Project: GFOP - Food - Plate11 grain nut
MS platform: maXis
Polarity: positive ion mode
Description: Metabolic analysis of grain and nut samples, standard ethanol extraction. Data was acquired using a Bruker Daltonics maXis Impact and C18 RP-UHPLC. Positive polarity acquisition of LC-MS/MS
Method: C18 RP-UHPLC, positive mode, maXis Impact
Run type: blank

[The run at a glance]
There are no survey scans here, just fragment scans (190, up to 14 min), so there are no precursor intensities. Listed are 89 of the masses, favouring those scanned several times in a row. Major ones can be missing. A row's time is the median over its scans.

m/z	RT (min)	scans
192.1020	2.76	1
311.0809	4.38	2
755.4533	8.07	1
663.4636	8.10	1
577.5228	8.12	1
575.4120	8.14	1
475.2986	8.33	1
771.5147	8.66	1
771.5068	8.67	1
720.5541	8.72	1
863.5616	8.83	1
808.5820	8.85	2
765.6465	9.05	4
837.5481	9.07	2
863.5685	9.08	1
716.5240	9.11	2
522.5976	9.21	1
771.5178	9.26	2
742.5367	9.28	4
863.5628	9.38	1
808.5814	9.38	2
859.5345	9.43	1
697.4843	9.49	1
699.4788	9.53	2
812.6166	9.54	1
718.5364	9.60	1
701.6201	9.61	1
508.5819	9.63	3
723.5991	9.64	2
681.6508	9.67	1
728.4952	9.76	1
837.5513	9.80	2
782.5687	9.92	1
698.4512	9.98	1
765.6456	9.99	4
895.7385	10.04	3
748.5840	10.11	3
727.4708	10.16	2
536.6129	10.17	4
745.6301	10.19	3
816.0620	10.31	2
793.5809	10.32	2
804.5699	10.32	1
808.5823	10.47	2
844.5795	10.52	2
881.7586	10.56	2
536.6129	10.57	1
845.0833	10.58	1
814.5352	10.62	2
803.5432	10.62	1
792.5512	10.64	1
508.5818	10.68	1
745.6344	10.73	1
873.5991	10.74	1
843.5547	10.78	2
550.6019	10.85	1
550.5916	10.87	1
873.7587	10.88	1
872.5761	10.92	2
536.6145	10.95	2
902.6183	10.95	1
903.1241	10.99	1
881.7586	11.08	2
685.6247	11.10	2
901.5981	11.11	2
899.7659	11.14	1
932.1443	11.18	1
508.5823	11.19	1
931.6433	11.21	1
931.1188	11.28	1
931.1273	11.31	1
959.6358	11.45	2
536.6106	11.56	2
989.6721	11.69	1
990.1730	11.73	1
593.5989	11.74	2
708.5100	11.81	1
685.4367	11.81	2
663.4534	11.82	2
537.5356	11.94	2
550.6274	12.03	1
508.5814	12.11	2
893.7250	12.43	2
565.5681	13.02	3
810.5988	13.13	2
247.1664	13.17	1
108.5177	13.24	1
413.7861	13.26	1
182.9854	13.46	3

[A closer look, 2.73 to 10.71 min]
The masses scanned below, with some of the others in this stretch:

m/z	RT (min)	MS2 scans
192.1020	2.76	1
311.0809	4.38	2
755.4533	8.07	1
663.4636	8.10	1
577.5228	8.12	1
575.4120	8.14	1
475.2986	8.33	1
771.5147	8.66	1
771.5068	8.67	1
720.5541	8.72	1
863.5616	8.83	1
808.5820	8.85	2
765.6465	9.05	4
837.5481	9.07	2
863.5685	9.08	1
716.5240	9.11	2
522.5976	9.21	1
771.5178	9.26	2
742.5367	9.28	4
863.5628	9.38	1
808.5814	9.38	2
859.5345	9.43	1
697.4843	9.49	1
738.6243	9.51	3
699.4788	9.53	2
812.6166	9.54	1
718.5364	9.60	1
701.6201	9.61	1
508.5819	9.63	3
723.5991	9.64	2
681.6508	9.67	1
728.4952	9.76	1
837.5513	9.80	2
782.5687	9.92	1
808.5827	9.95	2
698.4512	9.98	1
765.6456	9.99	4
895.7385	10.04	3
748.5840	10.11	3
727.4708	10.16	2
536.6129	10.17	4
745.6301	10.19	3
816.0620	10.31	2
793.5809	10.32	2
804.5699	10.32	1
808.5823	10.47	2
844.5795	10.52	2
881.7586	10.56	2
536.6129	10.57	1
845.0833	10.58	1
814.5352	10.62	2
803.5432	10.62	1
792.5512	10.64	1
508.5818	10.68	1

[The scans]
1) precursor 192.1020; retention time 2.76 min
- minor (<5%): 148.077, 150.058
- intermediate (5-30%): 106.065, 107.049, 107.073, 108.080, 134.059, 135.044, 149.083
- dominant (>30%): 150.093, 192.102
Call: Ion formula C11H14NO2+; adduct and structure open. Confidence 1.00. Likely class: Pyridines and derivatives.
Peak formulas, by exact mass:
  106.065: C7H8N+ loss of C4H6O2
  107.049: C7H7O+ loss of C4H7NO
  107.073: C7H9N+•
  108.080: C7H10N+ loss of C4H4O2
  134.059: C8H8NO+ loss of C3H6O
  135.044: C8H7O2+ loss of C3H7N
  148.077: C9H10NO+ loss of C2H4O
  149.083: C9H11NO+•
  192.102: C11H14NO2+ (precursor)

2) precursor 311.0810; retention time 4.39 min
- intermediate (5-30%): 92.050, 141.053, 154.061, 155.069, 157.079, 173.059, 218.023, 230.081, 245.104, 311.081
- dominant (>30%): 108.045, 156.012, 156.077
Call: Likely Sulfadimethoxine, COc1cc(NS(=O)(=O)c2ccc(N)cc2)nc(OC)n1 (C12H14N4O4S, [M+H]+). Confidence 0.79. Likely class: Benzene and substituted derivatives.
Chance of each structure for C12H14N4O4S [M+H]+:
  Sulfadimethoxine, COc1cc(NS(=O)(=O)c2ccc(N)cc2)nc(OC)n1 0.79
  sulphamoprine, COc1cc(OC)nc(NS(=O)(=O)c2ccc(N)cc2)n1 0.09
  Sulfadoxine, COc1ncnc(NS(=O)(=O)c2ccc(N)cc2)c1OC 0.05
  none of these 0.07
Peak formulas, by exact mass:
  92.050: C6H6N+ (piece *c1ccc(N)cc1)
  108.045: C6H6NO+
  154.061: C6H8N3O2+ (piece *Nc1cc(OC)nc(OC)n1)
  156.012: C6H6NO2S+ (piece *S(=O)(=O)c1ccc(N)cc1)
  156.077: C6H10N3O2+ (piece *Nc1cc(OC)nc(OC)n1)
  218.023: C6H8N3O4S+ (piece *S(=O)(=O)Nc1cc(OC)nc(OC)n1)
  245.104: C12H13N4O2+ loss of H2O2S
  311.081: C12H15N4O4S+ (precursor)

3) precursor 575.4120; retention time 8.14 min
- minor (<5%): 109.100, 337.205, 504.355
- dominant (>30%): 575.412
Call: Best ion formula, uncertain: C29H60NaO9+. Another ion of the same compound would help confirm this.

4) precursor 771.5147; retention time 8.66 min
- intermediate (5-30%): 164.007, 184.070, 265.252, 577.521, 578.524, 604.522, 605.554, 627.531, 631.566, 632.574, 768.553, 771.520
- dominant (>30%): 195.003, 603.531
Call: C40H77NaO10P+; most likely C40H77O10P as [M+Na]+. No structure assigned. Confidence 0.93. Likely class: Glycerophospholipids.
Peak formulas, by exact mass:
  195.003: C3H9NaO6P+
  265.252: C18H33O+
  577.521: C37H69O4+
  603.531: C37H72NaO4+
  627.531: C39H72NaO4+
  631.566: C39H76NaO4+
  771.520: C40H77NaO10P+ (precursor)

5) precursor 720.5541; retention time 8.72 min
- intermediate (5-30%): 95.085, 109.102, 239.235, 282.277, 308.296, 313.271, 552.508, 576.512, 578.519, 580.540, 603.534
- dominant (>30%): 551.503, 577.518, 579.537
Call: Level 3: PE 34:0 | C39H78NO8P | [M+H]+. Sum composition; the individual chains are not resolved.
Peak formulas, by exact mass:
  95.085: C7H11+
  109.102: C8H13+
  308.296: C20H38NO+
  551.503: C35H67O4+
  576.512: C33H71NO4P+
  577.518: C37H69O4+
  579.537: C37H71O4+

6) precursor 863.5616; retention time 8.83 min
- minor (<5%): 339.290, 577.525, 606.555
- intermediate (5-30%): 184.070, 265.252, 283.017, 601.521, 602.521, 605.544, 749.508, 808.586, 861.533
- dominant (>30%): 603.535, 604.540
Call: C45H84O13P+; most likely C45H83O13P as [M+H]+. No structure assigned. Confidence 0.80.
Peak formulas, by exact mass:
  265.252: C18H33O+
  283.017: C15H8O4P+
  339.290: C21H39O3+
  601.521: C39H69O4+
  603.535: C39H71O4+
  604.540: C39H72O4+•

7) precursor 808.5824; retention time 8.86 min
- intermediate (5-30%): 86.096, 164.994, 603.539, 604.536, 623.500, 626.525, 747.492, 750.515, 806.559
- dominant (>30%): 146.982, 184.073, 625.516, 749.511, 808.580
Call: Ion formula C44H84NNaO8P+; adduct and structure open. A better scan would help confirm this. Confidence 0.91.
Peak formulas, by exact mass:
  86.096: C5H12N+
  146.982: C2H5NaO4P+
  603.539: C42H69NO+•
  749.511: C41H75NaO8P+ loss of C3H9N
  750.515: C41H76NaO8P+•
  808.580: C44H84NNaO8P+ (precursor)

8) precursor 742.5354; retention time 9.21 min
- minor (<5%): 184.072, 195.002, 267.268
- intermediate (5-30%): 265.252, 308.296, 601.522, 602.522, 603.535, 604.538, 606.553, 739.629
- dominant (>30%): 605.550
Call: Ion formula C41H77NO8P+; adduct and structure open. Confidence 0.98. Likely class: Glycerophospholipids.
Peak formulas, by exact mass:
  265.252: C18H33O+
  267.268: C18H35O+
  308.296: C20H38NO+
  601.522: C39H69O4+
  603.535: C39H71O4+
  605.550: C39H73O4+

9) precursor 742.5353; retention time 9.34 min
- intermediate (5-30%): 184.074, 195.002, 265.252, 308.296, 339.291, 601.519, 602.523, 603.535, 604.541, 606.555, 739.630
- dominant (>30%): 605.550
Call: Ion formula C41H77NO8P+; adduct and structure open. Confidence 0.98. Likely class: Glycerophospholipids.
Peak formulas, by exact mass:
  265.252: C18H33O+
  308.296: C20H38NO+
  339.291: C21H39O3+
  601.519: C39H69O4+
  603.535: C39H71O4+
  605.550: C39H73O4+

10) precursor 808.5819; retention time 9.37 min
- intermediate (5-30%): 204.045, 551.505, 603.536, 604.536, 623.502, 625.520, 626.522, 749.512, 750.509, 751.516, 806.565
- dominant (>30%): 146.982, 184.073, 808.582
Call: Ion formula C44H84NNaO8P+; adduct and structure open. Confidence 0.91. Likely class: Glycerophospholipids. A better scan would help confirm this.
Peak formulas, by exact mass:
  146.982: C2H5NaO4P+
  551.505: C35H67O4+
  603.536: C39H71O4+
  625.520: C41H69O4+
  749.512: C41H75NaO8P+ loss of C3H9N
  808.582: C44H84NNaO8P+ (precursor)

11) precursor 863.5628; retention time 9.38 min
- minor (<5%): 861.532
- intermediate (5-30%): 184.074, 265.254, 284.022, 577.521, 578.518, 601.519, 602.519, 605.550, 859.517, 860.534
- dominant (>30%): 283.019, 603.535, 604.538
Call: C45H84O13P+; most likely C45H83O13P as [M+H]+. No structure assigned. Confidence 0.81.
Peak formulas, by exact mass:
  265.254: C18H33O+
  577.521: C37H69O4+
  601.519: C39H69O4+
  603.535: C39H71O4+
  605.550: C39H73O4+

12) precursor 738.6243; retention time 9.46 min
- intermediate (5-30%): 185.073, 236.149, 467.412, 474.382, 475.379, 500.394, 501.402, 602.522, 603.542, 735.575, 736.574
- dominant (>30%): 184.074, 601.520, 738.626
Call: Level 3: DGTS 34:1 | C44H83NO7 | [M+H]+.
Peak formulas, by exact mass:
  236.149: C10H22NO5+
  467.412: C29H55O4+
  500.394: C28H54NO6+
  738.626: C44H84NO7+ (precursor)

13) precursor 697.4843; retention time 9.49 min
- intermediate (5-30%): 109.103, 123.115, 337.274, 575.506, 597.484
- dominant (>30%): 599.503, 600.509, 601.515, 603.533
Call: Best ion formula, uncertain: C39H70O8P+. A better scan would help confirm this.

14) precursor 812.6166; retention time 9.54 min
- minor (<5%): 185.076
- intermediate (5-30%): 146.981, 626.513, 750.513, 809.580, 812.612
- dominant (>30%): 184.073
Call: C46H87NO8P+; most likely C46H86NO8P as [M+H]+. No structure assigned. Confidence 0.93. Likely class: Glycerophospholipids.
Peak formulas, by exact mass:
  626.513: C33H73NO7P+
  812.612: C46H87NO8P+ (precursor)

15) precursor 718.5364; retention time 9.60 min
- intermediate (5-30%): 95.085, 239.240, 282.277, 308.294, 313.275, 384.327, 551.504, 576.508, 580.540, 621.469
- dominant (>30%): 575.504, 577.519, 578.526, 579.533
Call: Fragments are those of a phosphatidylethanolamine. Mass fits PE 34:1, C39H76NO8P, as [M+H]+.
Peak formulas, by exact mass:
  308.294: C20H38NO+
  313.275: C19H37O3+
  384.327: C26H42NO+
  551.504: C35H67O4+
  575.504: C37H67O4+
  577.519: C37H69O4+
  578.526: C33H73NO4P+
  579.533: C37H71O4+

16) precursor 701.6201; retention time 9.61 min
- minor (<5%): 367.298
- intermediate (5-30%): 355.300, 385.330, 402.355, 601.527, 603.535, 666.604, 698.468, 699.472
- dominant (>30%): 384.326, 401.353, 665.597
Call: Best ion formula, uncertain: C44H81N2O4+. Confidence 0.67. Likely class: Fatty Acyls.
Chance of each structure for C44H80N2O4 [M+H]+:
  CCCCCCC(O)CCCCCCCCCCC(=O)NCc1cccc(CNC(=O)CCCCCCCCCCC(O)CCCCCC)c1 0.28
  CCCCCCC(O)CCCCCCCCCCC(=O)NCc1ccc(CNC(=O)CCCCCCCCCCC(O)CCCCCC)cc1 0.17
  CCCCCCCC(O)CCCCCCCCCC(=O)NCc1cccc(CNC(=O)CCCCCCCCCC(O)CCCCCCC)c1 0.03
  none of these 0.52
Peak formulas, by exact mass:
  355.300: C25H39O+
  367.298: C26H39O+
  384.326: C26H42NO+
  401.353: C26H45N2O+
  603.535: C39H71O4+ loss of C5H10N2
  665.597: C44H77N2O2+ loss of 2 H2O
  666.604: C44H78N2O2+•

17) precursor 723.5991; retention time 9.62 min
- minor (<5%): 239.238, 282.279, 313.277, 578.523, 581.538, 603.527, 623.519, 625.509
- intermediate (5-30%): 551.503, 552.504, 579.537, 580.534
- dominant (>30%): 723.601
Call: Best ion formula, uncertain: C44H80N2NaO4+. Another ion of the same compound would help confirm this. Confidence 0.53.
Peak formulas, by exact mass:
  282.279: C18H36NO+
  313.277: C22H35N+•
  579.537: C37H71O4+
  580.534: C39H68N2O+•
  603.527: C41H67N2O+
  723.601: C44H80N2NaO4+ (precursor)

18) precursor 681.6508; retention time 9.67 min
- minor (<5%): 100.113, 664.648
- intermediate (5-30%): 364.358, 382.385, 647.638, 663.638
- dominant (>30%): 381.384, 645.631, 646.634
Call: Tentatively CCCCCCC(O)CCCCCCCCCCC(=O)NCCCCCCNC(=O)CCCCCCCCCCC(O)CCCCCC or a related isomer (C42H84N2O4, [M+H]+). Confidence 0.51. Likely class: Fatty Acyls.
Peak formulas, by exact mass:
  100.113: C6H14N+
  364.358: C24H46NO+
  381.384: C24H49N2O+
  645.631: C42H81N2O2+ loss of 2 H2O
  663.638: C42H83N2O3+ loss of H2O

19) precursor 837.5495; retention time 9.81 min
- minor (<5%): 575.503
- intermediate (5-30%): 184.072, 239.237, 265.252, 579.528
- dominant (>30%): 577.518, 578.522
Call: C43H82O13P+; most likely C43H81O13P as [M+H]+. No structure assigned. Confidence 0.99. Likely class: Glycerophospholipids.
Peak formulas, by exact mass:
  239.237: C16H31O+
  265.252: C18H33O+
  575.503: C37H67O4+
  577.518: C37H69O4+

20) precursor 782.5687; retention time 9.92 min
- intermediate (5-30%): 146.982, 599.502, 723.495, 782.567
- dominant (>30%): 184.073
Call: Ion formula C42H82NNaO8P+; adduct and structure open. Confidence 0.97. Likely class: Glycerophospholipids.
Peak formulas, by exact mass:
  146.982: C2H5NaO4P+
  723.495: C39H73NaO8P+ loss of C3H9N
  782.567: C42H82NNaO8P+ (precursor)

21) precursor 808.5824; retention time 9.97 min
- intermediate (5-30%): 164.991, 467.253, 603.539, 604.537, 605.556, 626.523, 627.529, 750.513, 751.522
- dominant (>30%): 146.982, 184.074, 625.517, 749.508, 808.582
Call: C44H84NNaO8P+; most likely C44H84NO8P as [M+Na]+. No structure assigned. Confidence 0.70. Likely class: Glycerophospholipids.
Peak formulas, by exact mass:
  146.982: C2H5NaO4P+
  467.253: C23H41NaO6P+
  603.539: C42H69NO+•
  626.523: C35H74NNaO4P+
  749.508: C41H75NaO8P+ loss of C3H9N
  808.582: C44H84NNaO8P+ (precursor)

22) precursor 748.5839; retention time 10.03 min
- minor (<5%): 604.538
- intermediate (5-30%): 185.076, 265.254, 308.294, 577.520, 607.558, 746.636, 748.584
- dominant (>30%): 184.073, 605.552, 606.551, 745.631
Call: Ion formula C41H83NO8P+; adduct and structure open. Confidence 0.97. Likely class: Glycerophospholipids.
Peak formulas, by exact mass:
  308.294: C20H38NO+
  577.520: C37H69O4+
  605.552: C39H73O4+
  748.584: C41H83NO8P+ (precursor)

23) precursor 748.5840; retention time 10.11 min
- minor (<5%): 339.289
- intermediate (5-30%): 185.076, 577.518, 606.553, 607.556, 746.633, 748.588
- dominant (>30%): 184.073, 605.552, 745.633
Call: Level 3: PC 33:0 | C41H82NO8P | [M+H]+.
Peak formulas, by exact mass:
  339.289: C21H39O3+
  577.518: C37H69O4+
  605.552: C39H73O4+
  748.588: C41H83NO8P+ (precursor)

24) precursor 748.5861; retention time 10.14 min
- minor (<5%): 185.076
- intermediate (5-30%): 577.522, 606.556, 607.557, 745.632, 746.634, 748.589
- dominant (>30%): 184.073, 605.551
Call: phosphatidylcholine; PC 33:0; C41H82NO8P; [M+H]+. Only the total of carbons and double bonds is known.
Peak formulas, by exact mass:
  605.551: C39H73O4+
  748.589: C41H83NO8P+ (precursor)

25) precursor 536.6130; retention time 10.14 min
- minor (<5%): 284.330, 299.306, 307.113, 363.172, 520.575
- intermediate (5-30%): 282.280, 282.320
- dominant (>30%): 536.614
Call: Best ion formula, uncertain: C37H78N+.

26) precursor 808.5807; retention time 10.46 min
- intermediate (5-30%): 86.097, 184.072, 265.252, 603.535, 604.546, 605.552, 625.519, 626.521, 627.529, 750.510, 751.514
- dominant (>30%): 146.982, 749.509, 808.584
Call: C44H84NNaO8P+; most likely C44H84NO8P as [M+Na]+. No structure assigned. Confidence 0.71. Likely class: Glycerophospholipids.
Peak formulas, by exact mass:
  86.097: C5H12N+
  146.982: C2H5NaO4P+
  265.252: C18H33O+
  605.552: C39H73O4+
  749.509: C41H75NaO8P+ loss of C3H9N
  808.584: C44H84NNaO8P+ (precursor)

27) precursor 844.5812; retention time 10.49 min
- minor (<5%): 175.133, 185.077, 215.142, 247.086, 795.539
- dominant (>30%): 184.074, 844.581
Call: Formula only (level 4): ion C49H83NO8P+; adduct uncertain.
Peak formulas, by exact mass:
  175.133: C9H19O3+
  844.581: C49H83NO8P+ (precursor)

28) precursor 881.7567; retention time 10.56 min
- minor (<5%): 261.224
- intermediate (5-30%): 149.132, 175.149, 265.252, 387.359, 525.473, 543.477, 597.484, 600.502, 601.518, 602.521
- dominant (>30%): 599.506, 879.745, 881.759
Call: Best ion formula, uncertain: C57H101O6+. A better scan would help confirm this.

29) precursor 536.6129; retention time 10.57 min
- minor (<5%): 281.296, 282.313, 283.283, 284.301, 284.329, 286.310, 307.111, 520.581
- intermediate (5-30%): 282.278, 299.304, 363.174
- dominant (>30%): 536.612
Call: Best ion formula, uncertain: C37H78N+.

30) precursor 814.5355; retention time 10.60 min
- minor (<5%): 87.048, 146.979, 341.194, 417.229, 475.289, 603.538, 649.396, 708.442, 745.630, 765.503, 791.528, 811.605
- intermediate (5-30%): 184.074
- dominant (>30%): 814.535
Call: Ion formula C45H78NNaO8P+; adduct and structure open. Another ion of the same compound would help confirm this.

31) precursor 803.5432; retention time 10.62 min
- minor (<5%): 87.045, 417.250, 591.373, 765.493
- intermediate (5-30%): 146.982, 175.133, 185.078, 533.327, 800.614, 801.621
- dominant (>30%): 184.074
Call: Best ion formula, uncertain: C44H78NNaO8P+. The selected precursor is its M+1 isotope peak. Confidence 0.72.

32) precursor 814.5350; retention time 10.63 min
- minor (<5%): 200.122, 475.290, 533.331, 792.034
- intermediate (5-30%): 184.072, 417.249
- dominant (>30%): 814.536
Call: Ion formula C45H78NNaO8P+; adduct and structure open. Confidence 0.94. Likely class: Glycerophospholipids. Another ion of the same compound would help confirm this.

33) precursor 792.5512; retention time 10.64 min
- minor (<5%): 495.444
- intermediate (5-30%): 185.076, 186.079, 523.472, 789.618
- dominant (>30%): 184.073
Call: Ion formula C45H79NO8P+; adduct and structure open. Confidence 0.97. Likely class: Glycerophospholipids.
Peak formulas, by exact mass:
  523.472: C33H63O4+

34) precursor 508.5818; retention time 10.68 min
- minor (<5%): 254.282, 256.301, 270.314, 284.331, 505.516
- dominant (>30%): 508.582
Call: Ion formula C35H74N+; adduct and structure open. Confidence 0.99.
Peak formulas, by exact mass:
  256.301: C17H38N+
  270.314: C18H40N+
  284.331: C19H42N+
  508.582: C35H74N+ (precursor)

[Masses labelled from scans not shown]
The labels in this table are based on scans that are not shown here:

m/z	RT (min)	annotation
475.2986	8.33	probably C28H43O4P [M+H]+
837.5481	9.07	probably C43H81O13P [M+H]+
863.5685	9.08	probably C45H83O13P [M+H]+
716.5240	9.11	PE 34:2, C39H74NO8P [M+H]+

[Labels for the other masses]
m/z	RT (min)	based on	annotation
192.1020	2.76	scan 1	C11H14NO2+
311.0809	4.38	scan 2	likely Sulfadimethoxine, C12H14N4O4S [M+H]+, often an added standard
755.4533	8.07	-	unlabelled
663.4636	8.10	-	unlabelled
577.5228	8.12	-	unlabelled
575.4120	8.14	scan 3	tentatively C29H60NaO9+
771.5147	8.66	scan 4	probably C40H77O10P [M+Na]+
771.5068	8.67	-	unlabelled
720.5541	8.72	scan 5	PE 34:0, C39H78NO8P [M+H]+
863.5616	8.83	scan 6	probably C45H83O13P [M+H]+
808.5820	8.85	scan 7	probably C44H84NNaO8P+
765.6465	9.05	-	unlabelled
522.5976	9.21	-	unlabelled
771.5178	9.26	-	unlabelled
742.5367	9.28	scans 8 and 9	C41H77NO8P+
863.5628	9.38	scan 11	probably C45H83O13P [M+H]+
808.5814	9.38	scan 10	probably C44H84NNaO8P+
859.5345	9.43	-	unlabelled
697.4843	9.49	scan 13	tentatively C39H70O8P+
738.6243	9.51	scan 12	DGTS 34:1, C44H83NO7 [M+H]+
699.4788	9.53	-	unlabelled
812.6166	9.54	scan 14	probably C46H86NO8P [M+H]+
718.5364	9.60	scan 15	PE 34:1, C39H76NO8P [M+H]+
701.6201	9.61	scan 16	tentatively C44H81N2O4+
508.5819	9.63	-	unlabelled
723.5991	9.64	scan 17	tentatively C44H80N2NaO4+
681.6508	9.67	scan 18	tentatively CCCCCCC(O)CCCCCCCCCCC(=O)NCCCCCCNC(=O)CCCCCCCCCCC(O)CCCCCC or an isomer, C42H84N2O4 [M+H]+, usually a lab contaminant
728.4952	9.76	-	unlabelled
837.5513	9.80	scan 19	probably C43H81O13P [M+H]+
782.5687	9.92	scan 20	C42H82NNaO8P+
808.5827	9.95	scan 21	probably C44H84NO8P [M+Na]+
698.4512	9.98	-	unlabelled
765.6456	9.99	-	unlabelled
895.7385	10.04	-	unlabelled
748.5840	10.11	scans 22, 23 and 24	PC 33:0, C41H82NO8P [M+H]+
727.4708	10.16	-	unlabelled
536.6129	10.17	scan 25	tentatively C37H78N+
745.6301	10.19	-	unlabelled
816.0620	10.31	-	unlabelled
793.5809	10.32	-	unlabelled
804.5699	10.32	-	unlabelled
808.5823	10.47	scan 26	probably C44H84NO8P [M+Na]+
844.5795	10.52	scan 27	C49H83NO8P+
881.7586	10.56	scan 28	tentatively C57H101O6+
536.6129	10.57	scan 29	tentatively C37H78N+
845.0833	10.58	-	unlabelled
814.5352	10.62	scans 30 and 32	probably C45H78NNaO8P+
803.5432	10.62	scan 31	perhaps an isotope peak of C44H78NNaO8P+
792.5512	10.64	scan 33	C45H79NO8P+
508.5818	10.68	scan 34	C35H74N+